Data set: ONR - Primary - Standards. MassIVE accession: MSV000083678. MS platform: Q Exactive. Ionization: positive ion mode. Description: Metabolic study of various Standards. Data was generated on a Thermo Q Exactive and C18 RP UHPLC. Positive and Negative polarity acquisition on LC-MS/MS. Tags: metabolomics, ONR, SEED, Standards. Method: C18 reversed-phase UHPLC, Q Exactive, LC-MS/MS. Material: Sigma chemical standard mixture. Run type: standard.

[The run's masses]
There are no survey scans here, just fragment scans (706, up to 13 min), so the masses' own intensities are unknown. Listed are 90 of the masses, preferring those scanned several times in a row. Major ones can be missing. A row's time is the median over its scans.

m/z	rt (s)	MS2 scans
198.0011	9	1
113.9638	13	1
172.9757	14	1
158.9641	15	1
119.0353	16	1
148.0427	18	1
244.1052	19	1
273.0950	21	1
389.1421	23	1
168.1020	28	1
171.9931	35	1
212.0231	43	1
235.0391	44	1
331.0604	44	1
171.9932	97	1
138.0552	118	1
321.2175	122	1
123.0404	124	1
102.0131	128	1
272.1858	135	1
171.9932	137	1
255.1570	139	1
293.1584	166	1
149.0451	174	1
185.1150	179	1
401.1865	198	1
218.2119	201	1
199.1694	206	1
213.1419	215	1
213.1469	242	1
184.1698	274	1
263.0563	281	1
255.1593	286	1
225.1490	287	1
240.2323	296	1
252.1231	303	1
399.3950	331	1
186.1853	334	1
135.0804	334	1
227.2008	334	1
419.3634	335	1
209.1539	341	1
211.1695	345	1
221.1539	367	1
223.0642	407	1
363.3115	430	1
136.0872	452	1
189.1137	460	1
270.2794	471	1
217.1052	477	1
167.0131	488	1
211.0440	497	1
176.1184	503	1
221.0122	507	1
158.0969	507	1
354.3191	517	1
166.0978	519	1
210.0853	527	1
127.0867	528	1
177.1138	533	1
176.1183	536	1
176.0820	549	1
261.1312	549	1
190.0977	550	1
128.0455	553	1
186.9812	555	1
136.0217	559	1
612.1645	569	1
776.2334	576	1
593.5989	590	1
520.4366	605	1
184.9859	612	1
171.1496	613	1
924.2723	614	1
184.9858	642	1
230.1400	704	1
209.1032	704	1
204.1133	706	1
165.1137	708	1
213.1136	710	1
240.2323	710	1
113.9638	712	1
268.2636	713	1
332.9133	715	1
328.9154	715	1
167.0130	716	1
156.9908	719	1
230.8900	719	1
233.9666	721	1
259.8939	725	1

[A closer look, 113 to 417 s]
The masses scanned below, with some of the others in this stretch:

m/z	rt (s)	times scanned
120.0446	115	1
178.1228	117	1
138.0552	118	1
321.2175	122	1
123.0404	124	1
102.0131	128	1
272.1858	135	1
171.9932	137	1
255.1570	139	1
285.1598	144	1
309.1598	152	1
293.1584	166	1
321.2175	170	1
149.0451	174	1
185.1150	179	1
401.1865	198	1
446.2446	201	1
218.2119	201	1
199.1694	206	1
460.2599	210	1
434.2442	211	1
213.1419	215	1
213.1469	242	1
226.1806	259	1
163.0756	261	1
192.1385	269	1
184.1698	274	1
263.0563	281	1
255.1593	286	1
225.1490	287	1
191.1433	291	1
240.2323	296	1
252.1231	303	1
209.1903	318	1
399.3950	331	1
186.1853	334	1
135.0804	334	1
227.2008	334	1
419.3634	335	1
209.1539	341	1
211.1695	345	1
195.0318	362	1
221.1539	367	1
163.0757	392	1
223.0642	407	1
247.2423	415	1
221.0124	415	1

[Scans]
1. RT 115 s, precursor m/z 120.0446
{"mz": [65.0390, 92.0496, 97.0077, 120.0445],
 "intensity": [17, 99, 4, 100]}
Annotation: The ion is C7H6NO+. Estimated probability 1.00.
Peak assignments: 65.0390: C5H5+ (C2HNO lost); 92.0496: C6H6N+ (CO lost); 120.0445: C7H6NO+ precursor

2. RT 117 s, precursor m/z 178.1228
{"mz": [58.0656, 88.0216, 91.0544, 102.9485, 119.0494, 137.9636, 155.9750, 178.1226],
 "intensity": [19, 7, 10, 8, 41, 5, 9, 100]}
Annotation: The ion is C11H16NO+. Estimated probability 1.00.
Peak assignments: 58.0656: C3H8N+; 91.0544: C7H7+ (C4H9NO lost); 119.0494: C8H7O+ (C3H9N lost); 178.1226: C11H16NO+ precursor
Structure candidates for C11H16NO [M]+, most likely first: trimethyl(phenacyl)azanium, C[N+](C)(C)CC(=O)c1ccccc1, p=23%; (3-formylphenyl)methyl-trimethylazanium, C[N+](C)(C)Cc1cccc(C=O)c1, p=18%; (2-formylphenyl)methyl-trimethylazanium, C[N+](C)(C)Cc1ccccc1C=O, p=17%; (4-formylphenyl)methyl-trimethylazanium, C[N+](C)(C)Cc1ccc(C=O)cc1, p=4%; something else, p=38%

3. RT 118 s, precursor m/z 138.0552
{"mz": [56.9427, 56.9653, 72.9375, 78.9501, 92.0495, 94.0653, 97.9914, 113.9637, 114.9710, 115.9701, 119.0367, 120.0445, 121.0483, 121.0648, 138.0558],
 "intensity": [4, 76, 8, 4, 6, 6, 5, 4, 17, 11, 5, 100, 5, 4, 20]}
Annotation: The ion is C7H8NO2+.

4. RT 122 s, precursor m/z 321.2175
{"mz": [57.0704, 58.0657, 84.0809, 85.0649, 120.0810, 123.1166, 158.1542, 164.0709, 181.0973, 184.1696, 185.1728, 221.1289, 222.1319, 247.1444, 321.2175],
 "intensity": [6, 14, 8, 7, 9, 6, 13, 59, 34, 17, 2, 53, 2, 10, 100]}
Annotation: C18H29N2O3+ fits the precursor's mass; [M+H]+ of C18H28N2O3. Structure not assigned.
Peak assignments: 57.0704: C4H9+; 58.0657: C3H8N+; 84.0809: C5H10N+; 85.0649: C5H9O+; 120.0810: C8H10N+; 123.1166: C9H15+; 158.1542: C9H20NO+; 164.0709: C9H10NO2+; 181.0973: C9H13N2O2+; 184.1696: C11H22NO+; 221.1289: C12H17N2O2+; 247.1444: C14H19N2O2+ (C4H10O lost); 321.2175: C18H29N2O3+ precursor

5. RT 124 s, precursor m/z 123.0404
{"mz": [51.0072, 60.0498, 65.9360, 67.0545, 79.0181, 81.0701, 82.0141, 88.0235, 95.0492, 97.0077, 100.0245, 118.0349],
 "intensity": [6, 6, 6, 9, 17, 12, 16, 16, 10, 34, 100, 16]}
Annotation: Reads as magnesium adduct ion (MgC4H7N2O+). Estimated probability 0.92.

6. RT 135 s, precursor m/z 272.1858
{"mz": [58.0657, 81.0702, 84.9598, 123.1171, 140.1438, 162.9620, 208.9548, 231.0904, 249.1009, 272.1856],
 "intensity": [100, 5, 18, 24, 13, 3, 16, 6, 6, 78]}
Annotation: C14H26NO4+; most likely C14H25NO4 as [M+H]+. No structure assigned. Estimated probability 0.99. Likely class: Fatty Acyls.
Peak assignments: 58.0657: C3H8N+; 81.0702: C6H9+; 123.1171: C9H15+; 140.1438: C9H18N+; 272.1856: C14H26NO4+ precursor
Structure candidates for C14H25NO4 [M+H]+, most likely first: CC1(C)CC(OC(=O)CCCC(=O)O)CC(C)(C)N1, p=43%; COC(=O)CCC(=O)OC1CC(C)(C)NC(C)(C)C1, p=24%; CC(CC(=O)OC1CC(C)(C)NC(C)(C)C1)C(=O)O, p=10%; something else, p=23%

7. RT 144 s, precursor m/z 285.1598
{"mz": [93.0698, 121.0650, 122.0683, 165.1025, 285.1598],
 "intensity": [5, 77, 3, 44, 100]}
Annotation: The ion is C17H21N2O2+. Estimated probability 0.99.
Peak assignments: 93.0698: C7H9+; 121.0650: C8H9O+; 165.1025: C9H13N2O+; 285.1598: C17H21N2O2+ precursor

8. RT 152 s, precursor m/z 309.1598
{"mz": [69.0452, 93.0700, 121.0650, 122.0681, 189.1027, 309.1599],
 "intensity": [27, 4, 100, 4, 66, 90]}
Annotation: C19H21N2O2+; most likely C19H20N2O2 as [M+H]+. No structure assigned. Estimated probability 0.82.
Peak assignments: 69.0452: C3H5N2+; 121.0650: C8H9O+; 189.1027: C11H13N2O+; 309.1599: C19H21N2O2+ precursor

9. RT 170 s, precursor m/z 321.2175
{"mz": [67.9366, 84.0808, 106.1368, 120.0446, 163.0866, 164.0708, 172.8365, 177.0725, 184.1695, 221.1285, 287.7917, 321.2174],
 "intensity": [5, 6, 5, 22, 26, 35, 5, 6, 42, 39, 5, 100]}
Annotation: Best ion formula, uncertain: C18H29N2O3+. Estimated probability 0.74.
Peak assignments: 84.0808: C5H10N+; 120.0446: C7H6NO+; 163.0866: C9H11N2O+; 164.0708: C9H10NO2+; 184.1695: C11H22NO+; 221.1285: C12H17N2O2+; 321.2174: C18H29N2O3+ precursor

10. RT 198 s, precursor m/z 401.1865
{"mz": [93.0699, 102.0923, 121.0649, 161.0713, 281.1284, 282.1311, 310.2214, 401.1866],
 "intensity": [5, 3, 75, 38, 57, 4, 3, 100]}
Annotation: Best ion formula, uncertain: C25H25N2O3+. Estimated probability 0.51.
Peak assignments: 93.0699: C7H9+; 121.0649: C8H9O+; 161.0713: C9H9N2O+; 281.1284: C17H17N2O2+; 401.1866: C25H25N2O3+ precursor

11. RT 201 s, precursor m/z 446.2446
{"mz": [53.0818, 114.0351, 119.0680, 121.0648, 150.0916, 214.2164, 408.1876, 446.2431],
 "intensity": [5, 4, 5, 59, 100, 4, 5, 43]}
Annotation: C27H32N3O3+; most likely C27H31N3O3 as [M+H]+. No structure assigned. Estimated probability 0.71.
Peak assignments: 121.0648: C8H9O+; 150.0916: C9H12NO+; 446.2431: C27H32N3O3+ precursor
Structure candidates for C27H31N3O3 [M+H]+, most likely first: COc1ccc(CNC(=O)c2ccc(CN3CCN(c4ccccc4OC)CC3)cc2)cc1, p=12%; COc1ccccc1CNC(=O)c1ccc(CN2CCN(c3ccccc3OC)CC2)cc1, p=5%; something else, p=83%

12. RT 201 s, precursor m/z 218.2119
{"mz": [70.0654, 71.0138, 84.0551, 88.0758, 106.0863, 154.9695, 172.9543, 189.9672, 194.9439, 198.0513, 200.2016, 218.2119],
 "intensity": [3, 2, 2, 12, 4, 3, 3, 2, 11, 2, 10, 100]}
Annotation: The ion is C12H28NO2+. Estimated probability 0.98.
Peak assignments: 200.2016: C12H26NO+ (H2O lost); 218.2119: C12H28NO2+ precursor

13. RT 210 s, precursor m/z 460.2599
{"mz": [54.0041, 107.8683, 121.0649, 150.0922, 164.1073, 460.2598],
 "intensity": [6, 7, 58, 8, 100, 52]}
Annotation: The ion is C28H34N3O3+. Estimated probability 0.97.
Peak assignments: 121.0649: C8H9O+; 150.0922: C9H12NO+; 164.1073: C10H14NO+; 460.2598: C28H34N3O3+ precursor

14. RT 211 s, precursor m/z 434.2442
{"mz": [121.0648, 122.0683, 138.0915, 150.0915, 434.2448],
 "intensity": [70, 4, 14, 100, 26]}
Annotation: C26H32N3O3+; most likely C26H31N3O3 as [M+H]+. No structure assigned. Estimated probability 0.88.
Peak assignments: 121.0648: C8H9O+; 138.0915: C8H12NO+; 150.0915: C9H12NO+; 434.2448: C26H32N3O3+ precursor

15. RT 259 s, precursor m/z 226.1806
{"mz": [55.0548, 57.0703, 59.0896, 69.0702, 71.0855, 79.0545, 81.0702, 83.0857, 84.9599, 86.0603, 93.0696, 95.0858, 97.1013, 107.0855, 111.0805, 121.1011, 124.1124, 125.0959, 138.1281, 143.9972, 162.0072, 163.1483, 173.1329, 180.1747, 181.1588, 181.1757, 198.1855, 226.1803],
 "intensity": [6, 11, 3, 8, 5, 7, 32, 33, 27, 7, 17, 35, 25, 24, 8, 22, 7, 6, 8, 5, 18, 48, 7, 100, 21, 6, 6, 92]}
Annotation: The ion is C13H24NO2+. Estimated probability 1.00.
Peak assignments: 55.0548: C4H7+; 57.0703: C4H9+; 69.0702: C5H9+; 71.0855: C5H11+; 79.0545: C6H7+; 81.0702: C6H9+; 83.0857: C6H11+; 86.0603: C4H8NO+; 93.0696: C7H9+; 95.0858: C7H11+; 97.1013: C7H13+; 107.0855: C8H11+; 111.0805: C7H11O+; 121.1011: C9H13+; 124.1124: C8H14N+; 125.0959: C8H13O+; 138.1281: C9H16N+ (C4H8O2 lost); 163.1483: C12H19+ (CH5NO2 lost); 173.1329: C13H17+ (2 H2O + NH3 lost); 180.1747: C12H22N+ (CH2O2 lost); 181.1588: C12H21O+ (CH3NO lost); 198.1855: C12H24NO+ (CO lost); 226.1803: C13H24NO2+ precursor

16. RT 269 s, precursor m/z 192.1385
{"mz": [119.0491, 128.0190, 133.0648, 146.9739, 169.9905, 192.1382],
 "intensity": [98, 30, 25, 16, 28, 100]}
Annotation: The ion is C12H18NO+. Estimated probability 1.00. Likely class: Benzene and substituted derivatives.
Peak assignments: 119.0491: C8H7O+ (C4H11N lost); 133.0648: C9H9O+ (C3H9N lost); 192.1382: C12H18NO+ precursor

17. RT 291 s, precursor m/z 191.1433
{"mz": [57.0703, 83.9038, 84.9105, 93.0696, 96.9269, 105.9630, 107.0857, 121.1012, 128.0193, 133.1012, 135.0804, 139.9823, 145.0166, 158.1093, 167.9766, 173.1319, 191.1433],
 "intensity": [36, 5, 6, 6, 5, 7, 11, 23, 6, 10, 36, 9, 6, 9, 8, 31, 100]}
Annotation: The ion is C13H19O+. Estimated probability 1.00.
Peak assignments: 57.0703: C4H9+; 93.0696: C7H9+ (C6H10O lost); 107.0857: C8H11+ (C5H8O lost); 121.1012: C9H13+ (C4H6O lost); 133.1012: C10H13+ (C3H6O lost); 135.0804: C9H11O+ (C4H8 lost); 158.1093: C12H14+•; 173.1319: C13H17+ (H2O lost); 191.1433: C13H19O+ precursor

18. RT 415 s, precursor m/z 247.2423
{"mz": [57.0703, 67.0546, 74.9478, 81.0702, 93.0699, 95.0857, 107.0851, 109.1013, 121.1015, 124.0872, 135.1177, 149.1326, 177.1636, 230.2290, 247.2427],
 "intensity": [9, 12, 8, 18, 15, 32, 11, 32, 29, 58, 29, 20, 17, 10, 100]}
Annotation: The ion is C18H31+. Estimated probability 1.00.
Peak assignments: 57.0703: C4H9+; 67.0546: C5H7+; 81.0702: C6H9+; 93.0699: C7H9+; 95.0857: C7H11+; 107.0851: C8H11+; 109.1013: C8H13+; 121.1015: C9H13+; 135.1177: C10H15+; 149.1326: C11H17+ (C7H14 lost); 177.1636: C13H21+ (C5H10 lost); 247.2427: C18H31+ precursor
Structure candidates, most likely first: octadeca-7,9,12-trien-6-ol, CCCCCC=CCC=CC=CC(O)CCCCC as [M+H-H2O]+, p=16%; octadeca-9,12,15-trien-8-ol, CCC=CCC=CCC=CC(O)CCCCCCC as [M+H-H2O]+, p=8%; octadeca-3,6,9,12-tetraene, CCC=CCC=CCC=CCC=CCCCCC as [M+H]+, p=6%; something else, p=70%

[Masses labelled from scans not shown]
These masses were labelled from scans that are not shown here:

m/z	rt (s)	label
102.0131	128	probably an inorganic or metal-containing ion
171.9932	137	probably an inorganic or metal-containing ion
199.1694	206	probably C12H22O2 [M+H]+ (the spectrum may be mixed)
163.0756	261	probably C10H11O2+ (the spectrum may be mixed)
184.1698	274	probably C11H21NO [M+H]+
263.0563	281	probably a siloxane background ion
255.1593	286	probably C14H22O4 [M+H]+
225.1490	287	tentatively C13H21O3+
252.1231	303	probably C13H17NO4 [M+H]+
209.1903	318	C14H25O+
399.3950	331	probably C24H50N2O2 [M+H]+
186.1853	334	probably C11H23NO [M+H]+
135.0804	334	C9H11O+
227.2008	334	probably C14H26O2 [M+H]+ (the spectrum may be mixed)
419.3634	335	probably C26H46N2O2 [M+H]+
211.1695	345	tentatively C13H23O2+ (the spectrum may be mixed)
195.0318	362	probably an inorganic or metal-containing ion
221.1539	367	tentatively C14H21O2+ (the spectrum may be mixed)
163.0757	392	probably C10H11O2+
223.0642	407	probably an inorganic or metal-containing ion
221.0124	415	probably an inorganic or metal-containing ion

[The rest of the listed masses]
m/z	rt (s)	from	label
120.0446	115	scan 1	C7H6NO+
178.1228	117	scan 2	C11H16NO+
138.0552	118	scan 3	probably C7H8NO2+
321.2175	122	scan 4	probably C18H28N2O3 [M+H]+
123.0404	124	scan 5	probably a magnesium adduct ion
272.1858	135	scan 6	probably C14H25NO4 [M+H]+
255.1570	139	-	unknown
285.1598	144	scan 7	C17H21N2O2+
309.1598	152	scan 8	probably C19H20N2O2 [M+H]+
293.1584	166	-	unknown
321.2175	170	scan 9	tentatively C18H29N2O3+
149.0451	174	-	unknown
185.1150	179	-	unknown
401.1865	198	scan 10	tentatively C25H25N2O3+
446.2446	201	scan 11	probably C27H31N3O3 [M+H]+
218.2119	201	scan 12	C12H28NO2+
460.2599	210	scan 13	C28H34N3O3+
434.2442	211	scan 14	probably C26H31N3O3 [M+H]+
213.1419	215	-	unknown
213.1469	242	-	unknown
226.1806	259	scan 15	C13H24NO2+
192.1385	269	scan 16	C12H18NO+
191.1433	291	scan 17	C13H19O+
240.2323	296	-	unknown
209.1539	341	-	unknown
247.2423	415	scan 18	C18H31+